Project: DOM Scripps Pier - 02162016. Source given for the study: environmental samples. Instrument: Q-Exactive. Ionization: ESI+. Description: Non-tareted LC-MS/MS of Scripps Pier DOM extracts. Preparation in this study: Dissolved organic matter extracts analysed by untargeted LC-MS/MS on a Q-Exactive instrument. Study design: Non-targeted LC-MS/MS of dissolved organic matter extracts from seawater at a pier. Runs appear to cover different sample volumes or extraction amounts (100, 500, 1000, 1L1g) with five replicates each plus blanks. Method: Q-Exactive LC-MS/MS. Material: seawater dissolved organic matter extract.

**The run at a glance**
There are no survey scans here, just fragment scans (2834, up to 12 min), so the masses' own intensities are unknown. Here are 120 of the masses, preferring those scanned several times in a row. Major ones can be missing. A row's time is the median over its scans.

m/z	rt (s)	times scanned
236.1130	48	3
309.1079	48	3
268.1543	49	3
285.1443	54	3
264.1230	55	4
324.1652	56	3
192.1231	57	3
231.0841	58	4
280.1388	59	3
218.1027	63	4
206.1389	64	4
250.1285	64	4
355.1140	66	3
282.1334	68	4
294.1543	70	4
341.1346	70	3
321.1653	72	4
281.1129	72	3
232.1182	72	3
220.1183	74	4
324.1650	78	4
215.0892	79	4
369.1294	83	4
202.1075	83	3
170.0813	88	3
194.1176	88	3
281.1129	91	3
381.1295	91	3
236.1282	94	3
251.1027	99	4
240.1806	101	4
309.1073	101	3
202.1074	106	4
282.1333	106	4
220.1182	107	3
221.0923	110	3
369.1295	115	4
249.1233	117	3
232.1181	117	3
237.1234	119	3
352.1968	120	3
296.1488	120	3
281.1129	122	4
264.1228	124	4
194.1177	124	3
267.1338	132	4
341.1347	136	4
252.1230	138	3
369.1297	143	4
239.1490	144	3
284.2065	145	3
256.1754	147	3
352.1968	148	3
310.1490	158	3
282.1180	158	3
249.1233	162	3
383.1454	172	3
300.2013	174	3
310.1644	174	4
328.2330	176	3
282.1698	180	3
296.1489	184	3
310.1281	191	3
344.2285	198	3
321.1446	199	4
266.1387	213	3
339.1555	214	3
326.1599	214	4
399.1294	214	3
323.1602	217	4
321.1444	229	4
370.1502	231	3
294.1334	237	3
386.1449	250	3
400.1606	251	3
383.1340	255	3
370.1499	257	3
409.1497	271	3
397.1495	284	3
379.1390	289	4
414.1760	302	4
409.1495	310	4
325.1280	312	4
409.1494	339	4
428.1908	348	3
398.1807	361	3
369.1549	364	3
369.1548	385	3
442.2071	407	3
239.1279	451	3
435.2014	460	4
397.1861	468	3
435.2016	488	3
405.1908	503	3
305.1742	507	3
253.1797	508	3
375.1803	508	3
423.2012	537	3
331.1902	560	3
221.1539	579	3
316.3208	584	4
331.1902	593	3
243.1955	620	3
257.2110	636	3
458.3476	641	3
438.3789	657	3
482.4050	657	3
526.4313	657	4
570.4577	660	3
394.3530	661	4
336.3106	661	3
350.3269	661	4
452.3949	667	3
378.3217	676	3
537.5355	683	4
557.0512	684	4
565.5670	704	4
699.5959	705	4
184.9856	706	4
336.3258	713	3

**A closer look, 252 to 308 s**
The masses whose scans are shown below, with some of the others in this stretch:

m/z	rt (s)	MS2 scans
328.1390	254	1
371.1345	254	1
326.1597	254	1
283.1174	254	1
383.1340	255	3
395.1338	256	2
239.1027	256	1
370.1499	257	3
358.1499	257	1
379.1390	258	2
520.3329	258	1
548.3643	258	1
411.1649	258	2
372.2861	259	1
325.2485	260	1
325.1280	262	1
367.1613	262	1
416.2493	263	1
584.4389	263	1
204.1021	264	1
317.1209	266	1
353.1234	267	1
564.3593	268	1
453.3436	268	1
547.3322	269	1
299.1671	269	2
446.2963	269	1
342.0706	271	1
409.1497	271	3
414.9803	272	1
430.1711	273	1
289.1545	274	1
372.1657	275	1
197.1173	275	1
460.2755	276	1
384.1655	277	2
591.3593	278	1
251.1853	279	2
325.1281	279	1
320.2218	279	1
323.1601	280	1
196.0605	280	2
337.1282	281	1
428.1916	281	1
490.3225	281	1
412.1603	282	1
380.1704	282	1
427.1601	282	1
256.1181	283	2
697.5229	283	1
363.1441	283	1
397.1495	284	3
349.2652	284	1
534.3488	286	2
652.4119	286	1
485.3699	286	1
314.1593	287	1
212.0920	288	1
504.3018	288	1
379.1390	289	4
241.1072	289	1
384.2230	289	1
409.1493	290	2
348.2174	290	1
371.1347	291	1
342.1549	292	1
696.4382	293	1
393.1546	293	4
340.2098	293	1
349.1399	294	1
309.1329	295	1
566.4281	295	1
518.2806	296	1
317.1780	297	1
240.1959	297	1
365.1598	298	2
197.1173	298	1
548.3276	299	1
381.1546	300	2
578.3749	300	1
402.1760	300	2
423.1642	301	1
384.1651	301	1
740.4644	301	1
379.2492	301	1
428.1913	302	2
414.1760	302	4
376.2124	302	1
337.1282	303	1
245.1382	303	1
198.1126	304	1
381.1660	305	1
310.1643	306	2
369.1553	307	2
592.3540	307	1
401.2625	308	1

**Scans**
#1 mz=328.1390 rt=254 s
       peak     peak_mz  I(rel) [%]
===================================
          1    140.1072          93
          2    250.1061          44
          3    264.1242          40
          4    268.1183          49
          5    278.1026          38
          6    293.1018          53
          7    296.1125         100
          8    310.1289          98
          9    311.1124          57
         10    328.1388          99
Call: The ion is C15H22NO7+.
Fragment ions:
  140.1072: C8H14NO+
  264.1242: C14H18NO4+ (loss of CH2O2 + H2O)
  268.1183: C13H18NO5+ (loss of C2H4O2)
  278.1026: C14H16NO5+
  293.1018: C15H17O6+ (loss of H2O + NH3)
  296.1125: C14H18NO6+ (loss of CH4O)
  310.1289: C15H20NO6+ (loss of H2O)
  311.1124: C15H19O7+ (loss of NH3)
  328.1388: precursor

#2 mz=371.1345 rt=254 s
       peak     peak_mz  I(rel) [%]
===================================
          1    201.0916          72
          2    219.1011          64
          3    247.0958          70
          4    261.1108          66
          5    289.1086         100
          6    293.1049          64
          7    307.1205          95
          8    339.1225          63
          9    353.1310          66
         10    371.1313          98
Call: Ion C17H23O9+, likely [M+H]+ of C17H22O9; structure open. This scan alone may not settle the call.
Fragment ions:
  201.0916: C13H13O2+
  219.1011: C13H15O3+
  247.0958: C14H15O4+
  371.1313: precursor

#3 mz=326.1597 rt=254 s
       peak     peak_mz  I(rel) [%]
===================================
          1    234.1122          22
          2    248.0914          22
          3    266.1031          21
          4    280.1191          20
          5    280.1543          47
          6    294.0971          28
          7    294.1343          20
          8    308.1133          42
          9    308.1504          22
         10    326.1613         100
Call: The ion is C16H24NO6+.
Fragment ions:
  234.1122: C13H16NO3+ (loss of C3H8O3)
  248.0914: C13H14NO4+
  266.1031: C13H16NO5+ (loss of C3H8O)
  280.1191: C14H18NO5+ (loss of C2H6O)
  280.1543: C15H22NO4+ (loss of CH2O2)
  294.1343: C15H20NO5+ (loss of CH4O)
  308.1504: C16H22NO5+ (loss of H2O)
  326.1613: precursor

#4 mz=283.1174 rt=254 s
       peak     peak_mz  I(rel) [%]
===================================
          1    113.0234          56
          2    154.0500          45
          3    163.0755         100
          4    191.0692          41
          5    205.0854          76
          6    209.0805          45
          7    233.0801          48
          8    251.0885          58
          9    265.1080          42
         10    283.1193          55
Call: The ion is C14H19O6+.
Fragment ions:
  113.0234: C5H5O3+
  163.0755: C10H11O2+
  205.0854: C12H13O3+ (loss of C2H6O3)
  209.0805: C11H13O4+ (loss of C3H6O2)
  233.0801: C13H13O4+
  265.1080: C14H17O5+ (loss of H2O)
  283.1193: precursor

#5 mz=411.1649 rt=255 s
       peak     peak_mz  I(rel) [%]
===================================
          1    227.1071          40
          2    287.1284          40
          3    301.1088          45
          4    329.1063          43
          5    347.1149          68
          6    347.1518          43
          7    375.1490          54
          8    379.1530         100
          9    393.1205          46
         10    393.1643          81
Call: The ion is C20H27O9+. This scan alone may not settle the call.

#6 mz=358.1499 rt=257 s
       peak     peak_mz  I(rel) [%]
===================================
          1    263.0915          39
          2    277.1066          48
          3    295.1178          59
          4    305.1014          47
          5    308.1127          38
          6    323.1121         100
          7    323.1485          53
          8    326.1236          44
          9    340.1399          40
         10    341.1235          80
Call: The ion is C16H24NO8+.
Fragment ions:
  263.0915: C14H15O5+
  277.1066: C15H17O5+
  295.1178: C15H19O6+ (loss of CH5NO2)
  305.1014: C16H17O6+ (loss of 2 H2O + NH3)
  308.1127: C15H18NO6+
  323.1121: C16H19O7+ (loss of H2O + NH3)
  326.1236: C15H20NO7+ (loss of CH4O)
  340.1399: C16H22NO7+ (loss of H2O)
  341.1235: C16H21O8+ (loss of NH3)

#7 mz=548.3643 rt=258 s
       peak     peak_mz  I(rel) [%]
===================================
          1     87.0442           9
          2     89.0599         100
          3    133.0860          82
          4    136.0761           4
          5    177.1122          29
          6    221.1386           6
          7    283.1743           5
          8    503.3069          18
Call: Ion C24H54NO12+, likely [M+NH4]+ of C24H50O12; structure open. Likely class: Organooxygen compounds.
Ranked candidates for C24H50O12 [M+NH4]+:
  CCOCCOCCOCCOCCOCCOCCOCCOCCOCCOCCOCCO (in silico) (0.13)
  other (0.87)
Fragment ions:
  87.0442: C4H7O2+
  89.0599: C4H9O2+
  133.0860: C6H13O3+
  177.1122: C8H17O4+
  221.1386: C10H21O5+
  503.3069: C22H47O12+ (loss of C2H7N)

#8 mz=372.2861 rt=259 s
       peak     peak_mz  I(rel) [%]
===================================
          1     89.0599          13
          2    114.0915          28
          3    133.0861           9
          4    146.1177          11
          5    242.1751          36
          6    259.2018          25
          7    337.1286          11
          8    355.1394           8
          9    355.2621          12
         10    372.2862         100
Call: Ion C19H38N3O4+, likely [M+H]+ of C19H37N3O4; structure open. Likely class: Fatty Acyls.
Ranked candidates for C19H37N3O4 [M+H]+:
  COC(=O)CCCCCNC(=O)CCCCCNC(=O)CCCCCN (in silico) (0.17)
  other (0.83)
Fragment ions:
  114.0915: C6H12NO+
  146.1177: C7H16NO2+
  242.1751: C13H24NO3+
  259.2018: C13H27N2O3+
  372.2862: precursor

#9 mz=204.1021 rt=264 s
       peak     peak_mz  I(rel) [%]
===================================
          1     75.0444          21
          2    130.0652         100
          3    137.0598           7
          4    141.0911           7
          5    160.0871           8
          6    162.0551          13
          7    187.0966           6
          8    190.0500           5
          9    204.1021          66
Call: The ion is C12H14NO2+.
Fragment ions:
  75.0444: C3H7O2+
  130.0652: C9H8N+ (loss of C3H6O2)
  137.0598: C8H9O2+ (loss of C4H5N)
  162.0551: C9H8NO2+ (loss of C3H6)
  204.1021: precursor

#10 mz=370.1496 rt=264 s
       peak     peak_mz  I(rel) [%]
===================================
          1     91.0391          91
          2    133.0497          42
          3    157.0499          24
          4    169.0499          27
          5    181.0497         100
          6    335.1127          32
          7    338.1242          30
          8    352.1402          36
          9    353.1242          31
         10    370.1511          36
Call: The ion is C17H24NO8+.
Fragment ions:
  91.0391: C3H7O3+
  133.0497: C5H9O4+
  157.0499: C7H9O4+
  169.0499: C8H9O4+
  181.0497: C9H9O4+
  335.1127: C17H19O7+ (loss of H2O + NH3)
  338.1242: C16H20NO7+ (loss of CH4O)
  352.1402: C17H22NO7+ (loss of H2O)
  353.1242: C17H21O8+ (loss of NH3)
  370.1511: precursor

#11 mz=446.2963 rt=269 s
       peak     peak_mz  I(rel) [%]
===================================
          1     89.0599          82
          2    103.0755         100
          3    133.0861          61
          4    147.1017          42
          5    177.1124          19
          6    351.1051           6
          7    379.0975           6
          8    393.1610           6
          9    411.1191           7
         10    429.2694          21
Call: Ion C19H44NO10+, likely [M+NH4]+ of C19H40O10; structure open. Likely class: Organooxygen compounds.
Ranked candidates for C19H40O10 [M+NH4]+:
  nonaethylene glycol monomethyl ether, COCCOCCOCCOCCOCCOCCOCCOCCOCCO (0.25)
  other (0.75)
Fragment ions:
  89.0599: C4H9O2+
  103.0755: C5H11O2+
  133.0861: C6H13O3+
  147.1017: C7H15O3+
  177.1124: C8H17O4+
  429.2694: C19H41O10+ (loss of NH3)

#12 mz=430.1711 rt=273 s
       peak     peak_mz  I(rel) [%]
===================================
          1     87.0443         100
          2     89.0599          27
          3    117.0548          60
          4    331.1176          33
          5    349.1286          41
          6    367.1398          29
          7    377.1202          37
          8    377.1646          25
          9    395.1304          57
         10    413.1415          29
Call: Ion C19H28NO10+, likely [M+NH4]+ of C19H24O10; structure open.
Fragment ions:
  87.0443: C4H7O2+
  89.0599: C4H9O2+
  117.0548: C5H9O3+
  331.1176: C18H19O6+
  349.1286: C18H21O7+
  367.1398: C18H23O8+ (loss of CH5NO2)

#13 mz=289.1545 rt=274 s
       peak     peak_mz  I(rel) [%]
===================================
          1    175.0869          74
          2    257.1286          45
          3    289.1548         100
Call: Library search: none. Tentative formulas, best first: C16H21N2O3+, score 0.59. Top candidate: [M+H]+ of C16H20N2O3. Under C16H21N2O3+: fragments: 257.1286 C15H17N2O2+, 175.0869 C10H11N2O+. Neutral losses: CH4O to 257.1286.

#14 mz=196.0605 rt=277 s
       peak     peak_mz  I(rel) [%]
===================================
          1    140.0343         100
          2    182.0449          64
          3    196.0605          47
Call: The ion is C9H10NO4+. Likely class: Pyridines and derivatives.
Fragment ions:
  140.0343: C6H6NO3+ (loss of C3H4O)
  182.0449: C8H8NO4+ (loss of CH2)
  196.0605: precursor

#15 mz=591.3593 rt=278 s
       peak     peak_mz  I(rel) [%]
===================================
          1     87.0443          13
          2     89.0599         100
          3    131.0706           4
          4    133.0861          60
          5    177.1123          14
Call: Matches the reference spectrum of HO-PEG13-OH. Formula C26H54O14, ion [M+H]+, structure O(CCOCCOCCO)CCOCCOCCOCCOCCOCCOCCOCCOCCOCCO. No standard was run, so an isomer is possible.
Fragment ions:
  87.0443: C4H7O2+
  89.0599: C4H9O2+
  131.0706: C6H11O3+
  133.0861: C6H13O3+
  177.1123: C8H17O4+

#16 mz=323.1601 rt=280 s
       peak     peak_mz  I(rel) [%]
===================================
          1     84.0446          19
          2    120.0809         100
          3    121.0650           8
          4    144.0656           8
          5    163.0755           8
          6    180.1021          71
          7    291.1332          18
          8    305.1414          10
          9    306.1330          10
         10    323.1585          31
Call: The ion is C16H23N2O5+.
Fragment ions:
  84.0446: C4H6NO+
  120.0809: C8H10N+
  121.0650: C8H9O+
  144.0656: C6H10NO3+
  163.0755: C10H11O2+
  180.1021: C10H14NO2+
  291.1332: C15H19N2O4+ (loss of CH4O)
  306.1330: C16H20NO5+ (loss of NH3)
  323.1585: precursor

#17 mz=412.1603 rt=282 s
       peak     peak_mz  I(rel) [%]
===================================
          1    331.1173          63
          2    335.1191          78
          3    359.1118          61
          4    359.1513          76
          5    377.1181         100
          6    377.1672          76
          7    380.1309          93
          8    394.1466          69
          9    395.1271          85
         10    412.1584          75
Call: Ion formula probably C19H26NO9+. This ion alone may not settle the call.

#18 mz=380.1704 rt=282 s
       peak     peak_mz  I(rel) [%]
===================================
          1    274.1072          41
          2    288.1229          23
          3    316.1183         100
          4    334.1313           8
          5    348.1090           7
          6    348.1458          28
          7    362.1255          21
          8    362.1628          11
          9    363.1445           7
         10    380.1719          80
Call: The ion is C19H26NO7+.
Fragment ions:
  274.1072: C15H16NO4+
  288.1229: C16H18NO4+ (loss of C3H8O3)
  316.1183: C17H18NO5+
  348.1458: C18H22NO6+ (loss of CH4O)
  363.1445: C19H23O7+ (loss of NH3)
  380.1719: precursor

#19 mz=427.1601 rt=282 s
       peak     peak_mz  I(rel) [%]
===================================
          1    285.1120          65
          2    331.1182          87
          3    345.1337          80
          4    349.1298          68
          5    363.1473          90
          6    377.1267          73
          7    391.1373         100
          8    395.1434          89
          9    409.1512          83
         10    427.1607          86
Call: Ion C20H27O10+, likely [M+H]+ of C20H26O10; structure open.
Fragment ions:
  285.1120: C17H17O4+
  331.1182: C18H19O6+
  345.1337: C19H21O6+
  349.1298: C18H21O7+ (loss of C2H6O3)
  409.1512: C20H25O9+ (loss of H2O)
  427.1607: precursor

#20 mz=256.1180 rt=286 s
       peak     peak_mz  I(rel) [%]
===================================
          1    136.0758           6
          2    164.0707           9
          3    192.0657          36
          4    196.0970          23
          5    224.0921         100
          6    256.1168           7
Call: The ion is C12H18NO5+.
Fragment ions:
  136.0758: C8H10NO+
  164.0707: C9H10NO2+ (loss of C3H8O3)
  192.0657: C10H10NO3+
  196.0970: C10H14NO3+ (loss of C2H4O2)
  224.0921: C11H14NO4+ (loss of CH4O)
  256.1168: precursor

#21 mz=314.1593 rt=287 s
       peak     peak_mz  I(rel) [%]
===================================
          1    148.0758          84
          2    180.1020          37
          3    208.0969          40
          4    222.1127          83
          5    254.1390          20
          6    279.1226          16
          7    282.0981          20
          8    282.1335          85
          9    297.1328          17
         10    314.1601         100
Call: The ion is C15H24NO6+.
Fragment ions:
  148.0758: C9H10NO+
  180.1020: C10H14NO2+
  208.0969: C11H14NO3+
  222.1127: C12H16NO3+ (loss of C3H8O3)
  254.1390: C13H20NO4+ (loss of C2H4O2)
  279.1226: C15H19O5+ (loss of H2O + NH3)
  282.1335: C14H20NO5+ (loss of CH4O)
  297.1328: C15H21O6+ (loss of NH3)
  314.1601: precursor

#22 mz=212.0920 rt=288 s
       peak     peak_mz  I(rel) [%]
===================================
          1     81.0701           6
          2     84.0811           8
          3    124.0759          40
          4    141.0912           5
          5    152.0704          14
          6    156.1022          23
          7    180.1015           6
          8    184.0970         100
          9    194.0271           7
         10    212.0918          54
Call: The ion is C10H14NO4+.
Fragment ions:
  81.0701: C6H9+
  84.0811: C5H10N+
  124.0759: C7H10NO+ (loss of C3H4O3)
  141.0912: C8H13O2+ (loss of C2HNO2)
  152.0704: C8H10NO2+ (loss of C2H4O2)
  156.1022: C8H14NO2+ (loss of C2O2)
  184.0970: C9H14NO3+ (loss of CO)
  212.0918: precursor

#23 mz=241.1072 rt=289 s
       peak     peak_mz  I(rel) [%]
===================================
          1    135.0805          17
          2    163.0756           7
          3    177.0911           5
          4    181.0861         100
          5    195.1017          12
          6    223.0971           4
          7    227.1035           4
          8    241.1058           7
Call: Ion C12H17O5+, likely [M+H]+ of C12H16O5; structure open.
Fragment ions:
  135.0805: C9H11O+
  163.0756: C10H11O2+ (loss of C2H6O3)
  177.0911: C11H13O2+ (loss of CH2O2 + H2O)
  181.0861: C10H13O3+ (loss of C2H4O2)
  195.1017: C11H15O3+ (loss of CH2O2)
  223.0971: C12H15O4+ (loss of H2O)
  241.1058: precursor

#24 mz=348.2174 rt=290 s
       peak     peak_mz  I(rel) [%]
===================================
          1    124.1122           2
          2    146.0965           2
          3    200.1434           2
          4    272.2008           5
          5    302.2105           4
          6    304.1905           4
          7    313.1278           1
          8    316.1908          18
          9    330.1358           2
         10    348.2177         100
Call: Ion C20H30NO4+, likely [M+H]+ of C20H29NO4; structure open.
Fragment ions:
  124.1122: C8H14N+
  146.0965: C10H12N+
  200.1434: C14H18N+
  272.2008: C18H26NO+ (loss of C2H4O3)
  304.1905: C18H26NO3+ (loss of C2H4O)
  316.1908: C19H26NO3+ (loss of CH4O)
  348.2177: precursor

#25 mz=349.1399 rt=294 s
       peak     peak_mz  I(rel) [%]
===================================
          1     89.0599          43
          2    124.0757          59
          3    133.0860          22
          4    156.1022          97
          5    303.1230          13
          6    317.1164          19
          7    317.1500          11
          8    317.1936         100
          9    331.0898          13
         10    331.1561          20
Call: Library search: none. No confident formula. By mass alone: 156.1022 C8H14NO2+, 133.0860 C6H13O3+, 124.0757 C7H10NO+, 89.0599 C4H9O2+. Often a marker: 133.0860 (polyethylene glycol unit), 89.0599 (polyethylene glycol unit); isomers are possible.

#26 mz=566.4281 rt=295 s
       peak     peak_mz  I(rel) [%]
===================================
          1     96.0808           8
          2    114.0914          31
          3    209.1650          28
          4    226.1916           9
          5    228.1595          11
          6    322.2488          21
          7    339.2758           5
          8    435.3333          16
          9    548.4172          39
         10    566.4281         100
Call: Tentatively O=C1CCCCCNC(=O)CCCCCNC(=O)CCCCCNC(=O)CCCCCNC(=O)CCCCCN1 (C30H55N5O5, [M+H]+).
Ranked candidates for C30H55N5O5 [M+H]+:
  O=C1CCCCCNC(=O)CCCCCNC(=O)CCCCCNC(=O)CCCCCNC(=O)CCCCCN1 (0.58)
  other (0.42)
Fragment ions:
  96.0808: C6H10N+
  114.0914: C6H12NO+
  209.1650: C12H21N2O+
  226.1916: C12H24N3O+
  228.1595: C12H22NO3+
  322.2488: C18H32N3O2+
  339.2758: C18H35N4O2+
  435.3333: C24H43N4O3+
  548.4172: C30H54N5O4+ (loss of H2O)
  566.4281: precursor

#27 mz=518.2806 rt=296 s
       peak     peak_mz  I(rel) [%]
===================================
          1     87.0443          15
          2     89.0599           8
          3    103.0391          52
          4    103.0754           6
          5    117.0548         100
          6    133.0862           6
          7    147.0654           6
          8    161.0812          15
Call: Tentatively COC(=O)COCCOCCOCCOCCOCCOCCOCCOCCOCC(=O)O (C21H40O13, [M+NH4]+).
Ranked candidates for C21H40O13 [M+NH4]+:
  COC(=O)COCCOCCOCCOCCOCCOCCOCCOCCOCC(=O)O (0.66)
  other (0.34)
Fragment ions:
  87.0443: C4H7O2+
  89.0599: C4H9O2+
  103.0391: C4H7O3+
  103.0754: C5H11O2+
  117.0548: C5H9O3+
  133.0862: C6H13O3+
  147.0654: C6H11O4+
  161.0812: C7H13O4+

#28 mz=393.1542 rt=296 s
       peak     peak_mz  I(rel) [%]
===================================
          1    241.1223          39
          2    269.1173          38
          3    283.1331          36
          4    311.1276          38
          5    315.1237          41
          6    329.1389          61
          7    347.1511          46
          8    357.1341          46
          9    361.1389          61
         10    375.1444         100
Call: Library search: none. No confident formula. Neutral losses: H2O to 375.1444, 2 H2O to 357.1341, CH2O2 + H2O to 329.1389.

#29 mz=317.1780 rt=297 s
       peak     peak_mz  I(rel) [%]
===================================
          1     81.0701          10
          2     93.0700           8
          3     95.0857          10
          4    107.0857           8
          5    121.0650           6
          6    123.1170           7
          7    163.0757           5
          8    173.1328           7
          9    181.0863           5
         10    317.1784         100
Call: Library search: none. Tentative formulas, best first: C16H29O4S+, score 0.41. By mass alone: 173.1328 C13H17+, 123.1170 C9H15+, 107.0857 C8H11+, 95.0857 C7H11+, 93.0700 C7H9+, 81.0701 C6H9+.

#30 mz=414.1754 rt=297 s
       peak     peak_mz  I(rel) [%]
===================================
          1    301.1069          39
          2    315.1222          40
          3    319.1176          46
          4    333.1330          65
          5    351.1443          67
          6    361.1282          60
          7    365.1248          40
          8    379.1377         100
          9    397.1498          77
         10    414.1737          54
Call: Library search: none. Tentative formulas, best first: C19H28NO9+, score 0.79. Top candidate: [M+NH4]+ of C19H24O9. Under C19H28NO9+: peaks explained: 397.1498 C19H25O9+, 365.1248 C18H21O8+, 361.1282 C19H21O7+, 351.1443 C18H23O7+, 333.1330 C18H21O6+, 319.1176 C17H19O6+, 315.1222 C18H19O5+, 301.1069 C17H17O5+. Neutral losses: NH3 to 397.1498, H2O + NH3 to 379.1377.

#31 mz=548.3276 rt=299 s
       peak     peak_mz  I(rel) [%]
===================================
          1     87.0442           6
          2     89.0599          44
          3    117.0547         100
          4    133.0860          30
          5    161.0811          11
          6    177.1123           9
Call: Likely COC(=O)COCCOCCOCCOCCOCCOCCOCCOCCOCCOCCO (C23H46O13, [M+NH4]+). Likely class: Carboxylic acids and derivatives.
Ranked candidates for C23H46O13 [M+NH4]+:
  COC(=O)COCCOCCOCCOCCOCCOCCOCCOCCOCCOCCO (0.73)
  O=C(O)CCOCCOCCOCCOCCOCCOCCOCCOCCOCCOCCO (0.04)
  other (0.23)
Fragment ions:
  87.0442: C4H7O2+
  89.0599: C4H9O2+
  117.0547: C5H9O3+
  133.0860: C6H13O3+
  161.0811: C7H13O4+
  177.1123: C8H17O4+

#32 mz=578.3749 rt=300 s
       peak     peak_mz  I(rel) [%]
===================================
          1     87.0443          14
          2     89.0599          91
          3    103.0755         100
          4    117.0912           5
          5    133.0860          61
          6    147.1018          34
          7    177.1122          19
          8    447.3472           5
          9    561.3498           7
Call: Tentatively COCCOCCOCCOCCOCCOCCOCCOCCOCCOCCOCCOCCO (C25H52O13, [M+NH4]+). Likely class: Organooxygen compounds.
Ranked candidates for C25H52O13 [M+NH4]+:
  COCCOCCOCCOCCOCCOCCOCCOCCOCCOCCOCCOCCO (0.70)
  other (0.30)
Fragment ions:
  87.0443: C4H7O2+
  89.0599: C4H9O2+
  103.0755: C5H11O2+
  117.0912: C6H13O2+
  133.0860: C6H13O3+
  147.1018: C7H15O3+
  177.1122: C8H17O4+
  561.3498: C25H53O13+ (loss of NH3)

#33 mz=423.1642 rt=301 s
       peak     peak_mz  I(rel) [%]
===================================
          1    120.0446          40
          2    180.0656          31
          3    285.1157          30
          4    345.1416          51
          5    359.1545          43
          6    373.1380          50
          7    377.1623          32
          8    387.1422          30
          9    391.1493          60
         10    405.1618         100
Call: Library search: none. No confident formula. Neutral losses: 2 H2O to 387.1422.

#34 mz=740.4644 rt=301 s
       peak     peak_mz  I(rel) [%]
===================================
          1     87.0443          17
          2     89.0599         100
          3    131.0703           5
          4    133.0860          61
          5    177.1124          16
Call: Likely HO-PEG16-OH, OCCOCCOCCOCCOCCOCCOCCOCCOCCOCCOCCOCCOCCOCCOCCOCCO (C32H66O17, [M+NH4]+). Likely class: Organooxygen compounds.
Ranked candidates for C32H66O17 [M+NH4]+:
  HO-PEG16-OH, OCCOCCOCCOCCOCCOCCOCCOCCOCCOCCOCCOCCOCCOCCOCCOCCO (0.84)
  other (0.16)
Fragment ions:
  87.0443: C4H7O2+
  89.0599: C4H9O2+
  131.0703: C6H11O3+
  133.0860: C6H13O3+
  177.1124: C8H17O4+

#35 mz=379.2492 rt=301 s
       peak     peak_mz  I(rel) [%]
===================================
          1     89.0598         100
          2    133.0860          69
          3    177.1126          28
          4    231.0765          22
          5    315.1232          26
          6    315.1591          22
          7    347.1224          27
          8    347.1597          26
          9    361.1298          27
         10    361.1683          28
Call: Ion formula probably C22H35O5+. Some main peaks are unassigned, so the spectrum may be mixed.

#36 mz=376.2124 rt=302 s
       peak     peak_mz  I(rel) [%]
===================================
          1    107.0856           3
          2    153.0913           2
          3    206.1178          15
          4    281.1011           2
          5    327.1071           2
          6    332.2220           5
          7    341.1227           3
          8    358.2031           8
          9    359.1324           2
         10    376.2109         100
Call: Ion C21H30NO5+, likely [M+H]+ of C21H29NO5; structure open.
Fragment ions:
  107.0856: C8H11+
  153.0913: C9H13O2+
  206.1178: C12H16NO2+
  332.2220: C20H30NO3+ (loss of CO2)
  376.2109: precursor

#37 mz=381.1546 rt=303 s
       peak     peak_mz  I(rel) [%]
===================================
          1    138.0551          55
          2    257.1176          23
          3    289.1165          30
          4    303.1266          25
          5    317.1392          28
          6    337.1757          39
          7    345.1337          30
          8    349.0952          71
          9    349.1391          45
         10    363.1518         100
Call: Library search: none. No confident formula. Neutral losses: 2 H2O to 345.1337, CH2O2 + H2O to 317.1392. By mass alone: 138.0551 C7H8NO2+.

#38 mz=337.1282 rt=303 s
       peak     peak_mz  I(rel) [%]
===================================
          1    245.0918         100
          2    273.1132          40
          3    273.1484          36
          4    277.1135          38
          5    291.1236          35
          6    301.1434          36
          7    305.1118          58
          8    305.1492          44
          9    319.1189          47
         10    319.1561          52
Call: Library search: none. No confident formula. Neutral losses: H2O to 319.1189, CH2O2 to 291.1236, CH2O2 + H2O to 273.1132.

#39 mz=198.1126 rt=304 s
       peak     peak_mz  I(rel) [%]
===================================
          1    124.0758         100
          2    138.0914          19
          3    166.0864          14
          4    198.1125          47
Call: Ion C10H16NO3+, likely [M+H]+ of C10H15NO3; structure open.
Fragment ions:
  124.0758: C7H10NO+ (loss of C3H6O2)
  138.0914: C8H12NO+ (loss of C2H4O2)
  166.0864: C9H12NO2+ (loss of CH4O)
  198.1125: precursor

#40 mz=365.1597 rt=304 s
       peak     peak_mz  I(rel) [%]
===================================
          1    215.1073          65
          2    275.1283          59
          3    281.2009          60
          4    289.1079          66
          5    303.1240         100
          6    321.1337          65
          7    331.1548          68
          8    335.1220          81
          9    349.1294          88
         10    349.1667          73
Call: Ion C19H25O7+, likely [M+H]+ of C19H24O7; structure open.
Fragment ions:
  215.1073: C14H15O2+
  275.1283: C16H19O4+ (loss of C3H6O3)
  289.1079: C16H17O5+ (loss of C3H8O2)
  303.1240: C17H19O5+ (loss of C2H6O2)
  321.1337: C17H21O6+ (loss of C2H4O)
  349.1294: C18H21O7+ (loss of CH4)

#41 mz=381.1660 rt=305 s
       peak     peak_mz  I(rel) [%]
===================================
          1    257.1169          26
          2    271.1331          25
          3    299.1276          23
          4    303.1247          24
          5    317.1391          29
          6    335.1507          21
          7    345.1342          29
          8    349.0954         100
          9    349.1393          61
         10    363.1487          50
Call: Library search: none. No confident formula. Neutral losses: CH4O to 349.1393.

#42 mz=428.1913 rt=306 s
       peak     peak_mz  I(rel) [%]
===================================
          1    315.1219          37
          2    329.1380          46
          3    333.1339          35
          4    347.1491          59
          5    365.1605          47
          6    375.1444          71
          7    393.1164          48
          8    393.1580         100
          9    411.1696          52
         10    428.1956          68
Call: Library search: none. No confident formula.

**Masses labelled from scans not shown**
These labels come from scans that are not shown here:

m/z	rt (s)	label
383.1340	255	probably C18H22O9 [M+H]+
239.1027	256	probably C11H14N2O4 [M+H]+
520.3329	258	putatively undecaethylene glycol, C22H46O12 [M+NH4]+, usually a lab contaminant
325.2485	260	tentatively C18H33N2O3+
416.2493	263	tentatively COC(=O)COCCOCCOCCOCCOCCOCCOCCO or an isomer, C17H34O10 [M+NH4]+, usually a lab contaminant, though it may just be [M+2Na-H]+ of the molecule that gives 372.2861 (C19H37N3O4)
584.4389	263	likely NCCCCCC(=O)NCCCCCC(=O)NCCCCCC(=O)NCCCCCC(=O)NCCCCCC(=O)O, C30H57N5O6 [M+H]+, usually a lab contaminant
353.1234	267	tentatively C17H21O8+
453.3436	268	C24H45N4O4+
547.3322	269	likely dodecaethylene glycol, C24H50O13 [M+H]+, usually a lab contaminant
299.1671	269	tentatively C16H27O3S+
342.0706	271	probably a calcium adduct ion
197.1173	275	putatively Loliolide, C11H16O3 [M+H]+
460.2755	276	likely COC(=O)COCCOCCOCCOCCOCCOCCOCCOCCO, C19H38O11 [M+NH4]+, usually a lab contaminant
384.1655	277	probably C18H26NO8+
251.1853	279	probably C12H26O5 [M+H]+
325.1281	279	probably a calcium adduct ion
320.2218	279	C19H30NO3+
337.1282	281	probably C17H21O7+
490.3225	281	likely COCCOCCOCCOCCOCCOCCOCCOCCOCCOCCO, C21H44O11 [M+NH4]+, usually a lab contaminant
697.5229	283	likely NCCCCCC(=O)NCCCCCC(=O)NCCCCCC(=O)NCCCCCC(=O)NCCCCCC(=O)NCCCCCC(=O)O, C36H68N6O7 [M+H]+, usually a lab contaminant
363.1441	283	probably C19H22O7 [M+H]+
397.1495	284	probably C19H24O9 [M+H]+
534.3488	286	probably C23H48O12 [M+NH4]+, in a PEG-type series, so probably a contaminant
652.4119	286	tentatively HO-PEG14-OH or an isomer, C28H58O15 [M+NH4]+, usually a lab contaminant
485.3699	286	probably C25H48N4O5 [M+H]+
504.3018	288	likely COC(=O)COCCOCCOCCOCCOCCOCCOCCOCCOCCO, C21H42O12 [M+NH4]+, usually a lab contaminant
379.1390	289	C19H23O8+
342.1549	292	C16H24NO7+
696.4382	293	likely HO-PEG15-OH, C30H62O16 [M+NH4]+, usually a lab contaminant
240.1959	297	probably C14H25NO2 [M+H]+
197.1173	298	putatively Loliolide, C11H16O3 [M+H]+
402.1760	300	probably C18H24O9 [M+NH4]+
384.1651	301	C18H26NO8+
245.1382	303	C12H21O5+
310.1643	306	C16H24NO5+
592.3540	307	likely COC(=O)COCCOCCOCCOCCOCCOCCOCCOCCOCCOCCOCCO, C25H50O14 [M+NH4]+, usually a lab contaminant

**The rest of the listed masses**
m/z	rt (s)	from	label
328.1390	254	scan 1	C15H22NO7+
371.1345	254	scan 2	probably C17H22O9 [M+H]+
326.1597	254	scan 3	C16H24NO6+
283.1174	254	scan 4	C14H19O6+
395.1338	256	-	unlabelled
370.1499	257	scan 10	C17H24NO8+
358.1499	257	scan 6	C16H24NO8+
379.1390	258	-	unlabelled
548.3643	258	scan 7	probably C24H50O12 [M+NH4]+, in a PEG-type series, so probably a contaminant
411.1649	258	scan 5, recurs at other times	probably C20H27O9+ (perhaps background, or a peak's tail)
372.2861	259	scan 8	probably C19H37N3O4 [M+H]+
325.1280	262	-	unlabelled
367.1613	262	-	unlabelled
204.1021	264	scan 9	C12H14NO2+
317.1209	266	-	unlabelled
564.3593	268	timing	probably [M+NH4]+ of the molecule that gives 547.3322 (likely dodecaethylene glycol), usually a lab contaminant
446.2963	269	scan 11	probably C19H40O10 [M+NH4]+, in a PEG-type series, so probably a contaminant
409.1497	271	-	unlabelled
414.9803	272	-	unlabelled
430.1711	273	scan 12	probably C19H24O10 [M+NH4]+
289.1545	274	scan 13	unlabelled
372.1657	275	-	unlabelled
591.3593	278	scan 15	putatively HO-PEG13-OH, C26H54O14 [M+H]+, usually a lab contaminant
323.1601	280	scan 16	C16H23N2O5+
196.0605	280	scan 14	C9H10NO4+
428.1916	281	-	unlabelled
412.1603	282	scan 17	tentatively C19H26NO9+
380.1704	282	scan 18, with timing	probably [M+NH4]+ of the molecule that gives 363.1441 (C19H22O7)
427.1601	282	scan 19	probably C20H26O10 [M+H]+
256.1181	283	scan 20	C12H18NO5+
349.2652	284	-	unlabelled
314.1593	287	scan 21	C15H24NO6+
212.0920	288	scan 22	C10H14NO4+
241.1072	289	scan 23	probably C12H16O5 [M+H]+
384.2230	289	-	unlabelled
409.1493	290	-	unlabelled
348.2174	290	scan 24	probably C20H29NO4 [M+H]+
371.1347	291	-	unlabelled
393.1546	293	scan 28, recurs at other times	unlabelled (perhaps background, or a peak's tail)
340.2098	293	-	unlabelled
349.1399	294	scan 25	unlabelled
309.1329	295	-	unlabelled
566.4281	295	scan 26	tentatively O=C1CCCCCNC(=O)CCCCCNC(=O)CCCCCNC(=O)CCCCCNC(=O)CCCCCN1, C30H55N5O5 [M+H]+, usually a lab contaminant
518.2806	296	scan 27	tentatively COC(=O)COCCOCCOCCOCCOCCOCCOCCOCCOCC(=O)O, C21H40O13 [M+NH4]+, usually a lab contaminant
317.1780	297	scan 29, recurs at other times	unlabelled (perhaps background, or a peak's tail)
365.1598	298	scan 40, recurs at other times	probably C19H24O7 [M+H]+ (perhaps background, or a peak's tail)
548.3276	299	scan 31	likely COC(=O)COCCOCCOCCOCCOCCOCCOCCOCCOCCOCCO, C23H46O13 [M+NH4]+, usually a lab contaminant
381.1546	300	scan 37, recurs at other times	unlabelled (perhaps background, or a peak's tail)
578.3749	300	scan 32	tentatively COCCOCCOCCOCCOCCOCCOCCOCCOCCOCCOCCOCCO, C25H52O13 [M+NH4]+, usually a lab contaminant
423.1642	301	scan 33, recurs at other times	unlabelled (perhaps background, or a peak's tail)
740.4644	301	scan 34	likely HO-PEG16-OH, C32H66O17 [M+NH4]+, usually a lab contaminant
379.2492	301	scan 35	tentatively C22H35O5+ (the spectrum may be mixed)
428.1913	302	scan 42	unlabelled
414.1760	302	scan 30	unlabelled
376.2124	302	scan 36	probably C21H29NO5 [M+H]+
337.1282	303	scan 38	unlabelled
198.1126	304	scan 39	probably C10H15NO3 [M+H]+
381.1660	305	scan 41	unlabelled
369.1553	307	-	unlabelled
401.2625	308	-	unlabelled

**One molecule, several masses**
- At 269 s, 2 masses probably come from one molecule, likely dodecaethylene glycol (C24H50O13), usually a lab contaminant: 547.3322 [M+H]+ and 564.3593 [M+NH4]+.
- At 283 s, 2 masses probably come from one molecule, C19H22O7: 363.1441 [M+H]+ and 380.1704 [M+NH4]+.